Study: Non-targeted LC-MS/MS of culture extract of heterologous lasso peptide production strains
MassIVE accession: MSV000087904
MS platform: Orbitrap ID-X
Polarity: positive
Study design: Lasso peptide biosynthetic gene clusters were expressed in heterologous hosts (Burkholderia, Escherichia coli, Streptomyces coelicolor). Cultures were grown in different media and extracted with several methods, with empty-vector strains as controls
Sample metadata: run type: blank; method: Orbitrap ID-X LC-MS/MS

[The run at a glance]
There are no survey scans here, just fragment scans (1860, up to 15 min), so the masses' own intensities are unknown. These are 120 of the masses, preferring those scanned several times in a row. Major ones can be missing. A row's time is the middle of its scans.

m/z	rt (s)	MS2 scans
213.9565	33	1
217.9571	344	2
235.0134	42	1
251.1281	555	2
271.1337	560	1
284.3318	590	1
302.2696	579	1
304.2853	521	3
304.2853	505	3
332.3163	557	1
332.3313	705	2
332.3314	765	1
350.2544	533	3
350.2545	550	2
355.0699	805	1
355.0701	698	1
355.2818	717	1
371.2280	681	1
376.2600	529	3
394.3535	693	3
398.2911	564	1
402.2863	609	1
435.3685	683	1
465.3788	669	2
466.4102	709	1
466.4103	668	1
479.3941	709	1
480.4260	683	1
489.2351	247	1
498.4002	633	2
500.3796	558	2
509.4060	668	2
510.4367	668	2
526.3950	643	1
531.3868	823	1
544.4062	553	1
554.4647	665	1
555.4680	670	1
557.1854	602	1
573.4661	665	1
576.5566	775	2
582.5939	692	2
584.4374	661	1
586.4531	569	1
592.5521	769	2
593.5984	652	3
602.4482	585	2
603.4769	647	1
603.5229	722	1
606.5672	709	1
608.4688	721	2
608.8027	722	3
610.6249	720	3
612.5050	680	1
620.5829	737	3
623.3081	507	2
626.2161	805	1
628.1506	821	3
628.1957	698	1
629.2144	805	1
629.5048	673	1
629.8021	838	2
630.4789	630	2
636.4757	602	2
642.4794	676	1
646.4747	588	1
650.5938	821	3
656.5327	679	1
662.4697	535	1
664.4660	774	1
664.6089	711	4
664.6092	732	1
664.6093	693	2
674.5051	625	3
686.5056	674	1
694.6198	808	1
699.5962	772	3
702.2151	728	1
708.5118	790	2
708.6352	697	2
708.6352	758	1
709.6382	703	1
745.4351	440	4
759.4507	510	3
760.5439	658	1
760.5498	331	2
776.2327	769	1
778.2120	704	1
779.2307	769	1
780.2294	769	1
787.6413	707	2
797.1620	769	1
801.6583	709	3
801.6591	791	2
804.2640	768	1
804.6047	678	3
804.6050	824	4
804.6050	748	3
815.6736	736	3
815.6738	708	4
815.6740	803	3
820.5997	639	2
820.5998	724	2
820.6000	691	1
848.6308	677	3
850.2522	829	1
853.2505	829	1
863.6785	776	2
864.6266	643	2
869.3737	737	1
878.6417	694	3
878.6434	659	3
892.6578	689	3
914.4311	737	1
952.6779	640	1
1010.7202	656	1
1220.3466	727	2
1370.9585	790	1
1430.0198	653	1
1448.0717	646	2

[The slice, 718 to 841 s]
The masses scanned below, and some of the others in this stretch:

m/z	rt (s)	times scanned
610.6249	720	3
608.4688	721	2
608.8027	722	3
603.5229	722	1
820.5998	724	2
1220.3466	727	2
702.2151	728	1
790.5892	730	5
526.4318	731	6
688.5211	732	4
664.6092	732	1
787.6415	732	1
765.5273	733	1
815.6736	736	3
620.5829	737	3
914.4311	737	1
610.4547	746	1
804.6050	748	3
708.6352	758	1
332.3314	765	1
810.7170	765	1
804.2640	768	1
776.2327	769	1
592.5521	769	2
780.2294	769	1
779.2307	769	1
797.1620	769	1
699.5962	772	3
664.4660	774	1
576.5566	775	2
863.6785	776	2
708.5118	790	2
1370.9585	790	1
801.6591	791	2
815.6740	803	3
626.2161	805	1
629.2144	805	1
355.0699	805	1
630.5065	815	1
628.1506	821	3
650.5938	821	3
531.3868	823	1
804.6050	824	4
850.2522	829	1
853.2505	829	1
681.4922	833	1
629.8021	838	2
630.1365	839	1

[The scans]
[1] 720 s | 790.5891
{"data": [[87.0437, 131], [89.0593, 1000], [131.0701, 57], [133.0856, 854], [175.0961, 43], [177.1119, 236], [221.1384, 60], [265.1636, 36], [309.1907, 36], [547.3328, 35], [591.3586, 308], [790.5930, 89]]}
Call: Ion C39H84NO14+, likely [M+NH4]+ of C39H80O14; structure open. Estimated probability 0.77. Likely class: Organooxygen compounds.

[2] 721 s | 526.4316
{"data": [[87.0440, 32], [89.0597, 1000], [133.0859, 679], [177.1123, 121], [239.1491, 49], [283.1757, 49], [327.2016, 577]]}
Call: Ion C27H60NO8+, likely [M+NH4]+ of C27H56O8; structure open. Estimated probability 0.99. Likely class: Organooxygen compounds.
Ranked candidates for C27H56O8 [M+NH4]+:
- CCCCCCCCCCCCCOCCOCCOCCOCCOCCOCCOCCO, p=19%
- CCCCCCCCCCCC(C)OCCOCCOCCOCCOCCOCCOCCO (in silico), p=10%
- something else, p=71%

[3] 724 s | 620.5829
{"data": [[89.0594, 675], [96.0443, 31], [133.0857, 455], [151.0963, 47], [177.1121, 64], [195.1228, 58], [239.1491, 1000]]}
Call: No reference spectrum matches. No confident formula. Small ions: 89.0594 C4H9O2+.

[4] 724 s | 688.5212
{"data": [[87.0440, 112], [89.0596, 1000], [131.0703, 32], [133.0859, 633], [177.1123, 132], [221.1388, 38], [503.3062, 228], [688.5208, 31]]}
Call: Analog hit: Polidocanol | CCCCCCCCCCCCOCCOCCOCCOCCOCCOCCOCCOCCOCCO | [M+NH4]+ | delta +88.0524 | +C4H8O2. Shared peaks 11, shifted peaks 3. Likely C34H70O12, observed as [M+NH4]+. The formula is firmer than the structure.

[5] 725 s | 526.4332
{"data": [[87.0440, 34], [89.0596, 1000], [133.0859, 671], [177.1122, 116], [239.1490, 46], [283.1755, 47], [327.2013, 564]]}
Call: Peaks explained: 327.2013 C14H31O8+, 283.1755 C12H27O7+, 239.1490 C10H23O6+. Ion C27H60NO8+, likely [M+NH4]+ of C27H56O8; structure open. Estimated probability 0.99. Likely class: Organooxygen compounds.
Ranked candidates for C27H56O8 [M+NH4]+:
- CCCCCCCCCCCCCOCCOCCOCCOCCOCCOCCOCCO, p=19%
- CCCCCCCCCCCC(C)OCCOCCOCCOCCOCCOCCOCCO (in silico), p=10%
- something else, p=71%

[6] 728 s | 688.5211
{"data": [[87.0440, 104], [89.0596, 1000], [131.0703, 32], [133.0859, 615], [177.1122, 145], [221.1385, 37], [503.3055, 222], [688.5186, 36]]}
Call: Fragments: 503.3055 C22H47O12+, 89.0596 C4H9O2+, 87.0440 C4H7O2+. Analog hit: Polidocanol | CCCCCCCCCCCCOCCOCCOCCOCCOCCOCCOCCOCCOCCO | [M+NH4]+ | delta +88.0524 | +C4H8O2. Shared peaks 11, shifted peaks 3. That gives C34H70O12 ([M+NH4]+). The formula is firmer than the structure.

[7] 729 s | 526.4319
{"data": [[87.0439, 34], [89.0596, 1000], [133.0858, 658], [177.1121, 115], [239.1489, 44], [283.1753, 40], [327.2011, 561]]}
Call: Ion C27H60NO8+, likely [M+NH4]+ of C27H56O8; structure open. Estimated probability 0.99. Likely class: Organooxygen compounds.
Ranked candidates for C27H56O8 [M+NH4]+:
- CCCCCCCCCCCCCOCCOCCOCCOCCOCCOCCOCCO, p=19%
- CCCCCCCCCCCC(C)OCCOCCOCCOCCOCCOCCOCCO (in silico), p=10%
- something else, p=71%

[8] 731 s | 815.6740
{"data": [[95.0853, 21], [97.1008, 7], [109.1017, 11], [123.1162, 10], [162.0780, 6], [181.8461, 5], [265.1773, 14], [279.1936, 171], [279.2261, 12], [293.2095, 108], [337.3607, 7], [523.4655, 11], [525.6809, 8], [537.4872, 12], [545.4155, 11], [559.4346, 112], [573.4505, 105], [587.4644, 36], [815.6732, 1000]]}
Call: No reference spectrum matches. No confident formula. Small ions: 123.1162 C9H15+, 109.1017 C8H13+, 95.0853 C7H11+.

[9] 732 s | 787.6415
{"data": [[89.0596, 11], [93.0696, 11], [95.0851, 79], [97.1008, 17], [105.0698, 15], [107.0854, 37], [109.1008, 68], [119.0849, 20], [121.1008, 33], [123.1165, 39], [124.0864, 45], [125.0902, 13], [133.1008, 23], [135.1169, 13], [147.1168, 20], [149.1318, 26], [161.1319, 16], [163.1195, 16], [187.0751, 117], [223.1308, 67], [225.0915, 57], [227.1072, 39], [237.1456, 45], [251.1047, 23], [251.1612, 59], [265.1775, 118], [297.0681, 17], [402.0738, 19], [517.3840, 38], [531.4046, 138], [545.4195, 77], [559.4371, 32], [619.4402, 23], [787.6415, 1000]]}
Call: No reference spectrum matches. No confident formula. Small ions: 124.0864 C6H10N3+, 123.1165 C9H15+, 109.1008 C8H13+, 107.0854 C8H11+, 95.0851 C7H11+.

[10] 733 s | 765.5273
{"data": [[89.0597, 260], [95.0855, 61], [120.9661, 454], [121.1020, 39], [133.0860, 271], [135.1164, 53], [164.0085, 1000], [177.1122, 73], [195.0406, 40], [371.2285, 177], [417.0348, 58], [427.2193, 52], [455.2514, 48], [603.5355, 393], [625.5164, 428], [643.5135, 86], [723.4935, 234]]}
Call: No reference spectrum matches. No confident formula. Small ions: 135.1164 C10H15+, 95.0855 C7H11+, 89.0597 C4H9O2+.

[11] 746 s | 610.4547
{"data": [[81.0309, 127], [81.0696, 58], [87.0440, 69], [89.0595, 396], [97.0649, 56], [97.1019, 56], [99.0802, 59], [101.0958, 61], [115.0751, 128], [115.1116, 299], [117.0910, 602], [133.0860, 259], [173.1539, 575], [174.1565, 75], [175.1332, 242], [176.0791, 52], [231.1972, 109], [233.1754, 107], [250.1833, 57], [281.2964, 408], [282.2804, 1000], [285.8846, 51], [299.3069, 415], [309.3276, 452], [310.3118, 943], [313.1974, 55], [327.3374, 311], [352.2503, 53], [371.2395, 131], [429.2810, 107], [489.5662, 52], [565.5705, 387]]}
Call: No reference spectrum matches. No confident formula. Small ions: 173.1539 C10H21O2+, 117.0910 C6H13O2+, 115.1116 C7H15O+, 115.0751 C6H11O2+, 89.0595 C4H9O2+.

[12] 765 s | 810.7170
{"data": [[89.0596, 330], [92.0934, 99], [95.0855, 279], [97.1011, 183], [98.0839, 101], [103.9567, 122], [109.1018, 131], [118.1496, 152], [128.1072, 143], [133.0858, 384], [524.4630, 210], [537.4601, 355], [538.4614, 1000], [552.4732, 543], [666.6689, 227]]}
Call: Tentative composition C49H96NO7+. A better scan would help confirm this. Estimated probability 0.79.

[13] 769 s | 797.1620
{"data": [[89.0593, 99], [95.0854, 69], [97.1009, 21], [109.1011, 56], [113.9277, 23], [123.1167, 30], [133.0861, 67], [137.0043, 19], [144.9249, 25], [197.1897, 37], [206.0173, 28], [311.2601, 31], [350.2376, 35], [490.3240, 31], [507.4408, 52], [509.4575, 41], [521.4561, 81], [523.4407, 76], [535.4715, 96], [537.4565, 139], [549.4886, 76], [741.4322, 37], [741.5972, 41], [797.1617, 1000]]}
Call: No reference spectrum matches. No confident formula. Small ions: 123.1167 C9H15+, 109.1011 C8H13+, 97.1009 C7H13+, 95.0854 C7H11+, 89.0593 C4H9O2+.

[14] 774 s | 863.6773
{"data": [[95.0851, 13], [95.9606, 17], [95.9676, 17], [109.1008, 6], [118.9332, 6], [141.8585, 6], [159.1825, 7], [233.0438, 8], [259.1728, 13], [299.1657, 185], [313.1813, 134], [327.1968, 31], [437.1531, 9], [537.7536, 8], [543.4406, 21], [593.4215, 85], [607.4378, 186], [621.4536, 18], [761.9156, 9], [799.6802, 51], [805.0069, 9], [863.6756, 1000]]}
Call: Tentative composition C46H96NaO12+. Another ion of the same compound would help confirm this.

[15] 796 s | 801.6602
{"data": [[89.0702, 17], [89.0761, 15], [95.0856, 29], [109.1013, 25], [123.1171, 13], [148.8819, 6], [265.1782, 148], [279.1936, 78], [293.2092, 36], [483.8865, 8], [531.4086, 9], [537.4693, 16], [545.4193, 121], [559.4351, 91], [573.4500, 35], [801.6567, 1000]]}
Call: Fragments: 573.4500 C34H62NaO5+, 545.4193 C32H58NaO5+, 293.2092 C16H30NaO3+, 279.1936 C15H28NaO3+. Tentative composition C48H90NaO7+. Estimated probability 0.65.

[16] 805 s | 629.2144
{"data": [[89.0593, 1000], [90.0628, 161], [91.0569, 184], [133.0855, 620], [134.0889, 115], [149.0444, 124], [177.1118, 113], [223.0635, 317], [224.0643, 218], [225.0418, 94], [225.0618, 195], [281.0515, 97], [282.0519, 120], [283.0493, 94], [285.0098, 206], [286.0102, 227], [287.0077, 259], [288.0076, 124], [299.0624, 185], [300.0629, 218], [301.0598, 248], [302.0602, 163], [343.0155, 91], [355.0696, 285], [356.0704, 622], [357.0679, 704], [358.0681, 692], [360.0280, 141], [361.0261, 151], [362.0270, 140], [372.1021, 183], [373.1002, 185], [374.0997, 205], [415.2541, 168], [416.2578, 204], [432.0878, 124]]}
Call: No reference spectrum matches. No confident formula. Small ions: 149.0444 C5H9O5+, 89.0593 C4H9O2+.

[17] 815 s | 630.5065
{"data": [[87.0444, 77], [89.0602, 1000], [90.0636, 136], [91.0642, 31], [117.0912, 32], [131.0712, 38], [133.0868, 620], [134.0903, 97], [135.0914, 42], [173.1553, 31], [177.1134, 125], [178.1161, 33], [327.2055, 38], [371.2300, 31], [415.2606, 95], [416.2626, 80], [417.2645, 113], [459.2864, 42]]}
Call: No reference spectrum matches. No confident formula. Small ions: 89.0602 C4H9O2+, 87.0444 C4H7O2+.

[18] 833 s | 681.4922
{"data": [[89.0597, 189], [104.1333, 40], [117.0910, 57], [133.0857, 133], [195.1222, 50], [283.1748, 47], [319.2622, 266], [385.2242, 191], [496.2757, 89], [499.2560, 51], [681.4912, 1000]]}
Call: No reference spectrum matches. No confident formula. Small ions: 117.0910 C6H13O2+, 89.0597 C4H9O2+.

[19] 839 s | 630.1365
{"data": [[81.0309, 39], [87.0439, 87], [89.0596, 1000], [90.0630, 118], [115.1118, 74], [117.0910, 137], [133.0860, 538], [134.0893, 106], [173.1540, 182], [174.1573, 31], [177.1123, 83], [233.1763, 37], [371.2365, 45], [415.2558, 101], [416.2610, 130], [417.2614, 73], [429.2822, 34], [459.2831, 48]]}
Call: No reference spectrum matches. No confident formula. Small ions: 173.1540 C10H21O2+, 117.0910 C6H13O2+, 115.1118 C7H15O+, 89.0596 C4H9O2+, 87.0439 C4H7O2+.

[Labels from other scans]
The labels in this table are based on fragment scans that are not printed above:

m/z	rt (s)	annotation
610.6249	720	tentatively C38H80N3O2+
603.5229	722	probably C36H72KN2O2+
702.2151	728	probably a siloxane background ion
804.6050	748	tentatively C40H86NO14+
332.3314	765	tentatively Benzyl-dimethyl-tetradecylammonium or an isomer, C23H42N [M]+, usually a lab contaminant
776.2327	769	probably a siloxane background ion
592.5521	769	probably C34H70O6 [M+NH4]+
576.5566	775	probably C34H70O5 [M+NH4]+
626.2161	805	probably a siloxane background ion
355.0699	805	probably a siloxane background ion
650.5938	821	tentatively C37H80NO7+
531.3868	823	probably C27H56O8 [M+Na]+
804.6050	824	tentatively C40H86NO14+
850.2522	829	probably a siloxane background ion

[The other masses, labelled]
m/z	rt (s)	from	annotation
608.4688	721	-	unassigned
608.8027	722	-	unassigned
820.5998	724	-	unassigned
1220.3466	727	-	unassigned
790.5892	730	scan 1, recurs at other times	probably C39H80O14 [M+NH4]+ (perhaps background, or a peak's tail)
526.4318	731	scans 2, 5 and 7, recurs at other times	probably C27H56O8 [M+NH4]+ (perhaps background, or a peak's tail)
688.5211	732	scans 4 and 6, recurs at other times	probably C34H70O12 [M+NH4]+ (perhaps background, or a peak's tail)
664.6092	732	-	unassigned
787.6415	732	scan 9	unassigned
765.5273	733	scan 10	unassigned
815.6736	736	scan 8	unassigned
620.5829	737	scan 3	unassigned
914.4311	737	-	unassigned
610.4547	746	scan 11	unassigned
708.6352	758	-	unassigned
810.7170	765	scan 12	tentatively C49H96NO7+
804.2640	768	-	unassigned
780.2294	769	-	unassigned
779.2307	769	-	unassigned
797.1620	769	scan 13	unassigned
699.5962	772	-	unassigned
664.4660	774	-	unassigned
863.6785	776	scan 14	tentatively C46H96NaO12+
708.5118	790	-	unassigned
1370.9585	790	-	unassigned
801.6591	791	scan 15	tentatively C48H90NaO7+
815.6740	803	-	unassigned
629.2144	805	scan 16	unassigned
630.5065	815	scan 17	unassigned
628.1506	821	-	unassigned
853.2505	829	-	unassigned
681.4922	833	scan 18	unassigned
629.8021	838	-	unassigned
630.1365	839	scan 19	unassigned